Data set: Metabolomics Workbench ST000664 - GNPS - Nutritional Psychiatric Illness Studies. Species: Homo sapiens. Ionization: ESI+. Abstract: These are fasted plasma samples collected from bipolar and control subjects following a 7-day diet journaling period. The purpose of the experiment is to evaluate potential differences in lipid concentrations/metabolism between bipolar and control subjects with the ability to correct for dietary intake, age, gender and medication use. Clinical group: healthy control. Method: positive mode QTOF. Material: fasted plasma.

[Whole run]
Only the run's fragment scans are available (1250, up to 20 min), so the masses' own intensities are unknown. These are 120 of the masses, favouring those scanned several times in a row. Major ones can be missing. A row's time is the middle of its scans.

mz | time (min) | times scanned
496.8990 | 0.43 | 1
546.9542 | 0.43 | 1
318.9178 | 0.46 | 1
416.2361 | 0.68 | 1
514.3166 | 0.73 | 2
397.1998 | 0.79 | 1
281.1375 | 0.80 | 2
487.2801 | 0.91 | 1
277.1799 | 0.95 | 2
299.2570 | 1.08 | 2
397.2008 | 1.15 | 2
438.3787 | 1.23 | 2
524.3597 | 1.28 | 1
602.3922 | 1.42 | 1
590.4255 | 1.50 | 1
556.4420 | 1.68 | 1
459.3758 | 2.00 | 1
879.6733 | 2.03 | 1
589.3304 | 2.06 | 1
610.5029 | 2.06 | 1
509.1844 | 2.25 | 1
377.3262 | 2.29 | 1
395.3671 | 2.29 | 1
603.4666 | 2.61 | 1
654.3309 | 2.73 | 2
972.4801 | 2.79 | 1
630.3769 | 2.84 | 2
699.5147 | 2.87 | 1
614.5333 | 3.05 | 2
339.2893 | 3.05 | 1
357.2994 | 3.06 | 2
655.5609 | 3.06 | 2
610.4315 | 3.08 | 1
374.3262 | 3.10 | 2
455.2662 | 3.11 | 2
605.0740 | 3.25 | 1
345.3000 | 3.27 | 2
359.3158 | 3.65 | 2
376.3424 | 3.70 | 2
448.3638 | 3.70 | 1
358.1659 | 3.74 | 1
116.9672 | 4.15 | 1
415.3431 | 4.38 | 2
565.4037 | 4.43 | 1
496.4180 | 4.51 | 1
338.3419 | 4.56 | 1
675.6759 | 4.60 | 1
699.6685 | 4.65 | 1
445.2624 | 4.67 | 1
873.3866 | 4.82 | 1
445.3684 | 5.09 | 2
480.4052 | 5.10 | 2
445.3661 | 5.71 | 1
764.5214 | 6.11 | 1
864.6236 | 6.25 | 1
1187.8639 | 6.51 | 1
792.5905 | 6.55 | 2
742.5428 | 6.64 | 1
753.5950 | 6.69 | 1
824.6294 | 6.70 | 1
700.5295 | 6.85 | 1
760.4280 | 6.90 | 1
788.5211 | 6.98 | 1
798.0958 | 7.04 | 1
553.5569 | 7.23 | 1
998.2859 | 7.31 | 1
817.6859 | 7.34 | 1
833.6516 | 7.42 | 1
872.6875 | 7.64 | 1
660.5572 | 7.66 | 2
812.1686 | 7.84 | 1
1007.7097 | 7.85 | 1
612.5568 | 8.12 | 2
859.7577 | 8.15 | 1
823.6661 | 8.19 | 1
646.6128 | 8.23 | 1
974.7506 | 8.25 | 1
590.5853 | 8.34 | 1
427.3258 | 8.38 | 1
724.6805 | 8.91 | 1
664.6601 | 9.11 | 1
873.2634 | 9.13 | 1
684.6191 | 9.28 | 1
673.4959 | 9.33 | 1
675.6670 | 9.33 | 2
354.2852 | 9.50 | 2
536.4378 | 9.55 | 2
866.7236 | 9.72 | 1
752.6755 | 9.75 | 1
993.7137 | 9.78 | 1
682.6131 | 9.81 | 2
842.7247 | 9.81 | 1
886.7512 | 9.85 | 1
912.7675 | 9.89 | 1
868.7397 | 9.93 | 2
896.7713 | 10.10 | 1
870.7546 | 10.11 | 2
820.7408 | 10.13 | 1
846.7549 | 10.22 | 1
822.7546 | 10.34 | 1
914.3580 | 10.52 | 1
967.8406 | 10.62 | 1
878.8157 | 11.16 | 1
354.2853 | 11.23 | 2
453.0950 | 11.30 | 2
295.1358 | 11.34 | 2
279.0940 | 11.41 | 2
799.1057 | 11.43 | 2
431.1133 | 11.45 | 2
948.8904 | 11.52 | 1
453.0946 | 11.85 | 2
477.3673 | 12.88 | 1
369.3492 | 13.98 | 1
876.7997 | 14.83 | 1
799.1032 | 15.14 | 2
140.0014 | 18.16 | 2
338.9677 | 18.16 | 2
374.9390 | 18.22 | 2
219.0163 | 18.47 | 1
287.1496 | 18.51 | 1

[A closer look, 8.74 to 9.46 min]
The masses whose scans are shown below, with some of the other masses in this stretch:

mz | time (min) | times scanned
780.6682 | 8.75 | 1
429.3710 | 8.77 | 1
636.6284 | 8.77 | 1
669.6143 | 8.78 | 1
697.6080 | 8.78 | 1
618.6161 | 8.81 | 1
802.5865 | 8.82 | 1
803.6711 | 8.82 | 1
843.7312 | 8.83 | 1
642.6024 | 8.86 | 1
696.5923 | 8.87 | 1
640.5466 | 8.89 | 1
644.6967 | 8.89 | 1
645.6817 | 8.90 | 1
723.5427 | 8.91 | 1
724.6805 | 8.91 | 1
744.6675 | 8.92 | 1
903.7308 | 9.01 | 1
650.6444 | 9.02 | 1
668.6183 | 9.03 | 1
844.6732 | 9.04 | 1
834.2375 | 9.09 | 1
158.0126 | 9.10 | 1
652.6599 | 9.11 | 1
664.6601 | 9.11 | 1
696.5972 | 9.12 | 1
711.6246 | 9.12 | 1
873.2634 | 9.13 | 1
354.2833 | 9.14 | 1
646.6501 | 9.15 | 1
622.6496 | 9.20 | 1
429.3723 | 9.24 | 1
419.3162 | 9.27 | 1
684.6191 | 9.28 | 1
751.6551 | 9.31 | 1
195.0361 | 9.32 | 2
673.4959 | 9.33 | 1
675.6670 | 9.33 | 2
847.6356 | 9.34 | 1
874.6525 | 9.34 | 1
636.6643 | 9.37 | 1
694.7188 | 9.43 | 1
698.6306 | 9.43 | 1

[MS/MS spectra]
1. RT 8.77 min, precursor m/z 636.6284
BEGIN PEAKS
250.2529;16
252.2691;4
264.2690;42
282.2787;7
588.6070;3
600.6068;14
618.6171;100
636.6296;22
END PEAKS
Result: Level 3: Cer 41:1;O2 | C41H81NO3 | [M+H]+.
Fragment ions: 250.2529 = C17H32N+; 264.2690 = C18H34N+; 282.2787 = C18H36NO+; 600.6068 = C41H78NO+ loss of 2 H2O; 618.6171 = C41H80NO2+ loss of H2O; 636.6296 = precursor

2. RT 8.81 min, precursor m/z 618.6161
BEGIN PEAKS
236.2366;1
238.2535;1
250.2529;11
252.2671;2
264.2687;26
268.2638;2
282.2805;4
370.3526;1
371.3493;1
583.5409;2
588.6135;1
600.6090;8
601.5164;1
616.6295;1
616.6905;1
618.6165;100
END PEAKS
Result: Elutes with scan 1, and together they fit one molecule, C41H81NO3, as [M+H]+ there and [M+H-H2O]+ here. That would make the ion C41H80NO2+.
Fragment ions: 236.2366 = C16H30N+; 238.2535 = C16H32N+; 250.2529 = C17H32N+; 252.2671 = C17H34N+; 264.2687 = C18H34N+; 268.2638 = C17H34NO+; 282.2805 = C18H36NO+; 600.6090 = C41H78NO+ loss of H2O; 618.6165 = precursor

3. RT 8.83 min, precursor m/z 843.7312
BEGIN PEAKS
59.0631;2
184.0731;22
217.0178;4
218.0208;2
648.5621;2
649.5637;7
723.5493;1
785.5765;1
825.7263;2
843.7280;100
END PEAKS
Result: SM 44:1;O2, C49H99N2O6P, [M+H]+; sphingomyelin by its class-specific fragments. Only the total of carbons and double bonds is known.
Fragment ions: 184.0731 = C5H15NO4P+; 649.5637 = C36H78N2O5P+; 825.7263 = C49H98N2O5P+ loss of H2O; 843.7280 = precursor

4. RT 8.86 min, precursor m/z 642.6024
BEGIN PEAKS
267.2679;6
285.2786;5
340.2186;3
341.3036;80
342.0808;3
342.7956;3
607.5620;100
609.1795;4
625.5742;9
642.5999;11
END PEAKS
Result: DG 18:0_18:0, C39H76O5, [M+NH4]+; diacylglycerol by its class-specific fragments. Branching and the place of the chain on the backbone are not determined.
Fragment ions: 267.2679 = C18H35O+; 285.2786 = C18H37O2+; 341.3036 = C21H41O3+; 625.5742 = C39H77O5+ loss of NH3; 642.5999 = precursor

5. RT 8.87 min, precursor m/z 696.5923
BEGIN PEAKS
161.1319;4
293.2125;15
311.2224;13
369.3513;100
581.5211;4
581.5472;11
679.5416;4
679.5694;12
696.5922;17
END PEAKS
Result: Likely formula C45H74O4 ([M+NH4]+, ion C45H78NO4+). (p = 0.97).
Fragment ions: 293.2125 = C18H29O3+; 311.2224 = C18H31O4+; 369.3513 = C27H45+; 581.5472 = C37H73O4+; 679.5694 = C45H75O4+ loss of NH3; 696.5922 = precursor

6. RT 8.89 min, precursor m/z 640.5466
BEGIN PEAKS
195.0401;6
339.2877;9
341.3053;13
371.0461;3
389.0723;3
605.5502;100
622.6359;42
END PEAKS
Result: Likely inorganic or metal-containing ion. (p = 0.80)

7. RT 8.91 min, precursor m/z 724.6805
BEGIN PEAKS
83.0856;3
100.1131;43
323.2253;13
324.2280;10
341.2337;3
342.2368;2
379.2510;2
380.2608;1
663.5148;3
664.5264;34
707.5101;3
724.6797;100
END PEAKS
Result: Fragments with one fitting formula: 100.1131 C6H14N+, 83.0856 C6H11+. No formula scored well. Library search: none.

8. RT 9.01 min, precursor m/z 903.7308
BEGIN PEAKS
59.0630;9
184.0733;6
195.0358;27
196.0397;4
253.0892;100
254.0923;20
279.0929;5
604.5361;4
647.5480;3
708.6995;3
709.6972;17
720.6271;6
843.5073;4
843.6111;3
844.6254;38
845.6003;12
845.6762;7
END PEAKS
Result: Best ion formula, uncertain: C54H100N2O6P+. (p = 0.58).
Fragment ions: 184.0733 = C5H15NO4P+; 845.6762 = C52H94O6P+ loss of C2H6N2

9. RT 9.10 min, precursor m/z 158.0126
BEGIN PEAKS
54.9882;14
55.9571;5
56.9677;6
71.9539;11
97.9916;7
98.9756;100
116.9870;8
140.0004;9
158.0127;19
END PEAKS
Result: Likely inorganic or metal-containing ion. (p = 0.80)

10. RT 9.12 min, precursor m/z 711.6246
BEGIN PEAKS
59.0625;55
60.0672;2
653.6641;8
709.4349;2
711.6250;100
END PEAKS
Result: Best ion formula, uncertain: C42H83N2O6+. This ion alone may not settle the call.

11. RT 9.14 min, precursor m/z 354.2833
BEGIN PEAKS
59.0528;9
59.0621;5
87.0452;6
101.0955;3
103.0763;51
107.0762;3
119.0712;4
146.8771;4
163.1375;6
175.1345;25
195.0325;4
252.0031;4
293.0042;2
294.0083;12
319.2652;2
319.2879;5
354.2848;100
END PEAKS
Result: Fragments with one fitting formula: 119.0712 C5H11O3+, 103.0763 C5H11O2+, 87.0452 C4H7O2+. No formula scored well. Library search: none.

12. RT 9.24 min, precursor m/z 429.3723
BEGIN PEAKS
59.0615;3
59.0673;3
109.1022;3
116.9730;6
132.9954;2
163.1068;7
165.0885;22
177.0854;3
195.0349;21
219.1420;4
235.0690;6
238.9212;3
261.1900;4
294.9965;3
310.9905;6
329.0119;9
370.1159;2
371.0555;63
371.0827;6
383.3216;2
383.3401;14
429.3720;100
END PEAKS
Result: Ion formula C29H49O2+; adduct and structure open. A better scan would help confirm this. Much of the strong signal is not assigned to this ion.

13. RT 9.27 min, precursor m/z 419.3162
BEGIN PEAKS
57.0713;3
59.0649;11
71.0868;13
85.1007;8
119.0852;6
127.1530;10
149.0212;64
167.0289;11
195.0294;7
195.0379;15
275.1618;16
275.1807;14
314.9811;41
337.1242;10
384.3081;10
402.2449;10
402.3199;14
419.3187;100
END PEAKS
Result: Best ion formula, uncertain: C26H43O4+. A better scan would help confirm this. Much of the strong signal is not assigned to this ion.

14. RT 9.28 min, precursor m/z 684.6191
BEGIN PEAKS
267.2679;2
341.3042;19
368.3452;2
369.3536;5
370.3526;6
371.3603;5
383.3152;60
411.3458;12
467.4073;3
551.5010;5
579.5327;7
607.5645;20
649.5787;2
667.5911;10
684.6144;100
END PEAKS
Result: Best ion formula, uncertain: C41H82NO6+.
Fragment ions: 341.3042 = C21H41O3+; 369.3536 = C27H45+; 383.3152 = C23H43O4+; 411.3458 = C25H47O4+; 467.4073 = C29H55O4+; 551.5010 = C35H67O4+; 579.5327 = C37H71O4+; 607.5645 = C39H75O4+ loss of C2H7NO2; 649.5787 = C41H77O5+ loss of H2O + NH3; 667.5911 = C41H79O6+ loss of NH3; 684.6144 = precursor

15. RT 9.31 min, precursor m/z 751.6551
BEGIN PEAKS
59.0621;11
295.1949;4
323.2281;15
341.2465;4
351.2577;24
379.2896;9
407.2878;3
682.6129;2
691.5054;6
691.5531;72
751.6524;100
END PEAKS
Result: Best ion formula, uncertain: C45H87N2O6+. This ion alone may not settle the call.

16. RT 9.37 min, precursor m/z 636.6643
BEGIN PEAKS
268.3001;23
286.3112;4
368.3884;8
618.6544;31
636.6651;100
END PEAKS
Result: [M+H]+ of C42H85NO2; a weak lead is N-[(2S,3R)-3-hydroxyoctadecan-2-yl]tetracosanamide, CCCCCCCCCCCCCCCCCCCCCCCC(=O)NC(C)C(O)CCCCCCCCCCCCCCC or something close to it. (p = 0.53).
Fragment ions: 268.3001 = C18H38N+; 286.3112 = C18H40NO+; 368.3884 = C24H50NO+; 618.6544 = C42H84NO+ loss of H2O; 636.6651 = precursor

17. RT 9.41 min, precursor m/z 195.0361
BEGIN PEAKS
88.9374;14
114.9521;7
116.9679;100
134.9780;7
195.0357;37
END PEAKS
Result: Likely inorganic or metal-containing ion. (p = 0.80)

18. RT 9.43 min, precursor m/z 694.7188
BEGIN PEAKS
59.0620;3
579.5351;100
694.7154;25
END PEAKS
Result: Likely inorganic or metal-containing ion. (p = 0.80)

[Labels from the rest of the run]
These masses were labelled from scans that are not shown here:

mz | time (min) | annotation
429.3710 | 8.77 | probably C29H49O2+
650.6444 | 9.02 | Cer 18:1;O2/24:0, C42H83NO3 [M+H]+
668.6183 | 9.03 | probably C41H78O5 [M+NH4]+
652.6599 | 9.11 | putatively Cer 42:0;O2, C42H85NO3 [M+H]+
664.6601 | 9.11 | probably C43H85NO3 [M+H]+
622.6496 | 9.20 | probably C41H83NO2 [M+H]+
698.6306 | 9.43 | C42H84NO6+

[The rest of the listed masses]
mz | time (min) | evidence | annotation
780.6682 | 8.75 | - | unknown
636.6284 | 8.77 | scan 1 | Cer 41:1;O2, C41H81NO3 [M+H]+
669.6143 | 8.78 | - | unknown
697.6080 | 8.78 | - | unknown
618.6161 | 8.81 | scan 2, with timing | probably [M+H-H2O]+ of the molecule that gives 636.6284 (Cer 41:1;O2)
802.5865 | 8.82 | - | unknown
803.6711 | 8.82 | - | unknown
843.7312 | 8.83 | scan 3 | SM 44:1;O2, C49H99N2O6P [M+H]+
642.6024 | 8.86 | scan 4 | DG 18:0_18:0, C39H76O5 [M+NH4]+
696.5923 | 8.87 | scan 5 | probably C45H74O4 [M+NH4]+
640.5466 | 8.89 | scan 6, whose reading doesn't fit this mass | unknown
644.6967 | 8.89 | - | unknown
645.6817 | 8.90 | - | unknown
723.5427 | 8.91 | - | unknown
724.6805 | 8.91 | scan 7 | unknown
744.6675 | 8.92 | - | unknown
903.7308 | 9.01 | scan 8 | tentatively C54H100N2O6P+
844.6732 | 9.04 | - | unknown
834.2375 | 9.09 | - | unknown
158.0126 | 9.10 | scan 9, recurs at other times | probably an inorganic or metal-containing ion (perhaps background, or a peak's tail)
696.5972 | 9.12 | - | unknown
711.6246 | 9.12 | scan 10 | tentatively C42H83N2O6+
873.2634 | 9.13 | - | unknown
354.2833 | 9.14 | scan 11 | unknown
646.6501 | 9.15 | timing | probably [M+H-H2O]+ of the molecule that gives 664.6601 (C43H85NO3)
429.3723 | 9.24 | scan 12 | probably C29H49O2+ (the spectrum may be mixed)
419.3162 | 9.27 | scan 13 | tentatively C26H43O4+ (the spectrum may be mixed)
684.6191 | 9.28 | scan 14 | tentatively C41H82NO6+
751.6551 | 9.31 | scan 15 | tentatively C45H87N2O6+
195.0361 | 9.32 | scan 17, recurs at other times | probably an inorganic or metal-containing ion (perhaps background, or a peak's tail)
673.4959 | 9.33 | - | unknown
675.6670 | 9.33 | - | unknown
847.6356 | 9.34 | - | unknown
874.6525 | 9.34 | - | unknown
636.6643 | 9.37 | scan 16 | tentatively N-[(2S,3R)-3-hydroxyoctadecan-2-yl]tetracosanamide or an isomer, C42H85NO2 [M+H]+
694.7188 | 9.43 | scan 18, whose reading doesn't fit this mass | unknown

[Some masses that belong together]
- At 8.77 min, 2 masses probably come from one molecule, Cer 41:1;O2 (C41H81NO3): 636.6284 [M+H]+ and 618.6161 [M+H-H2O]+.
- At 9.11 min, 2 masses probably come from one molecule, C43H85NO3: 664.6601 [M+H]+ and 646.6501 [M+H-H2O]+.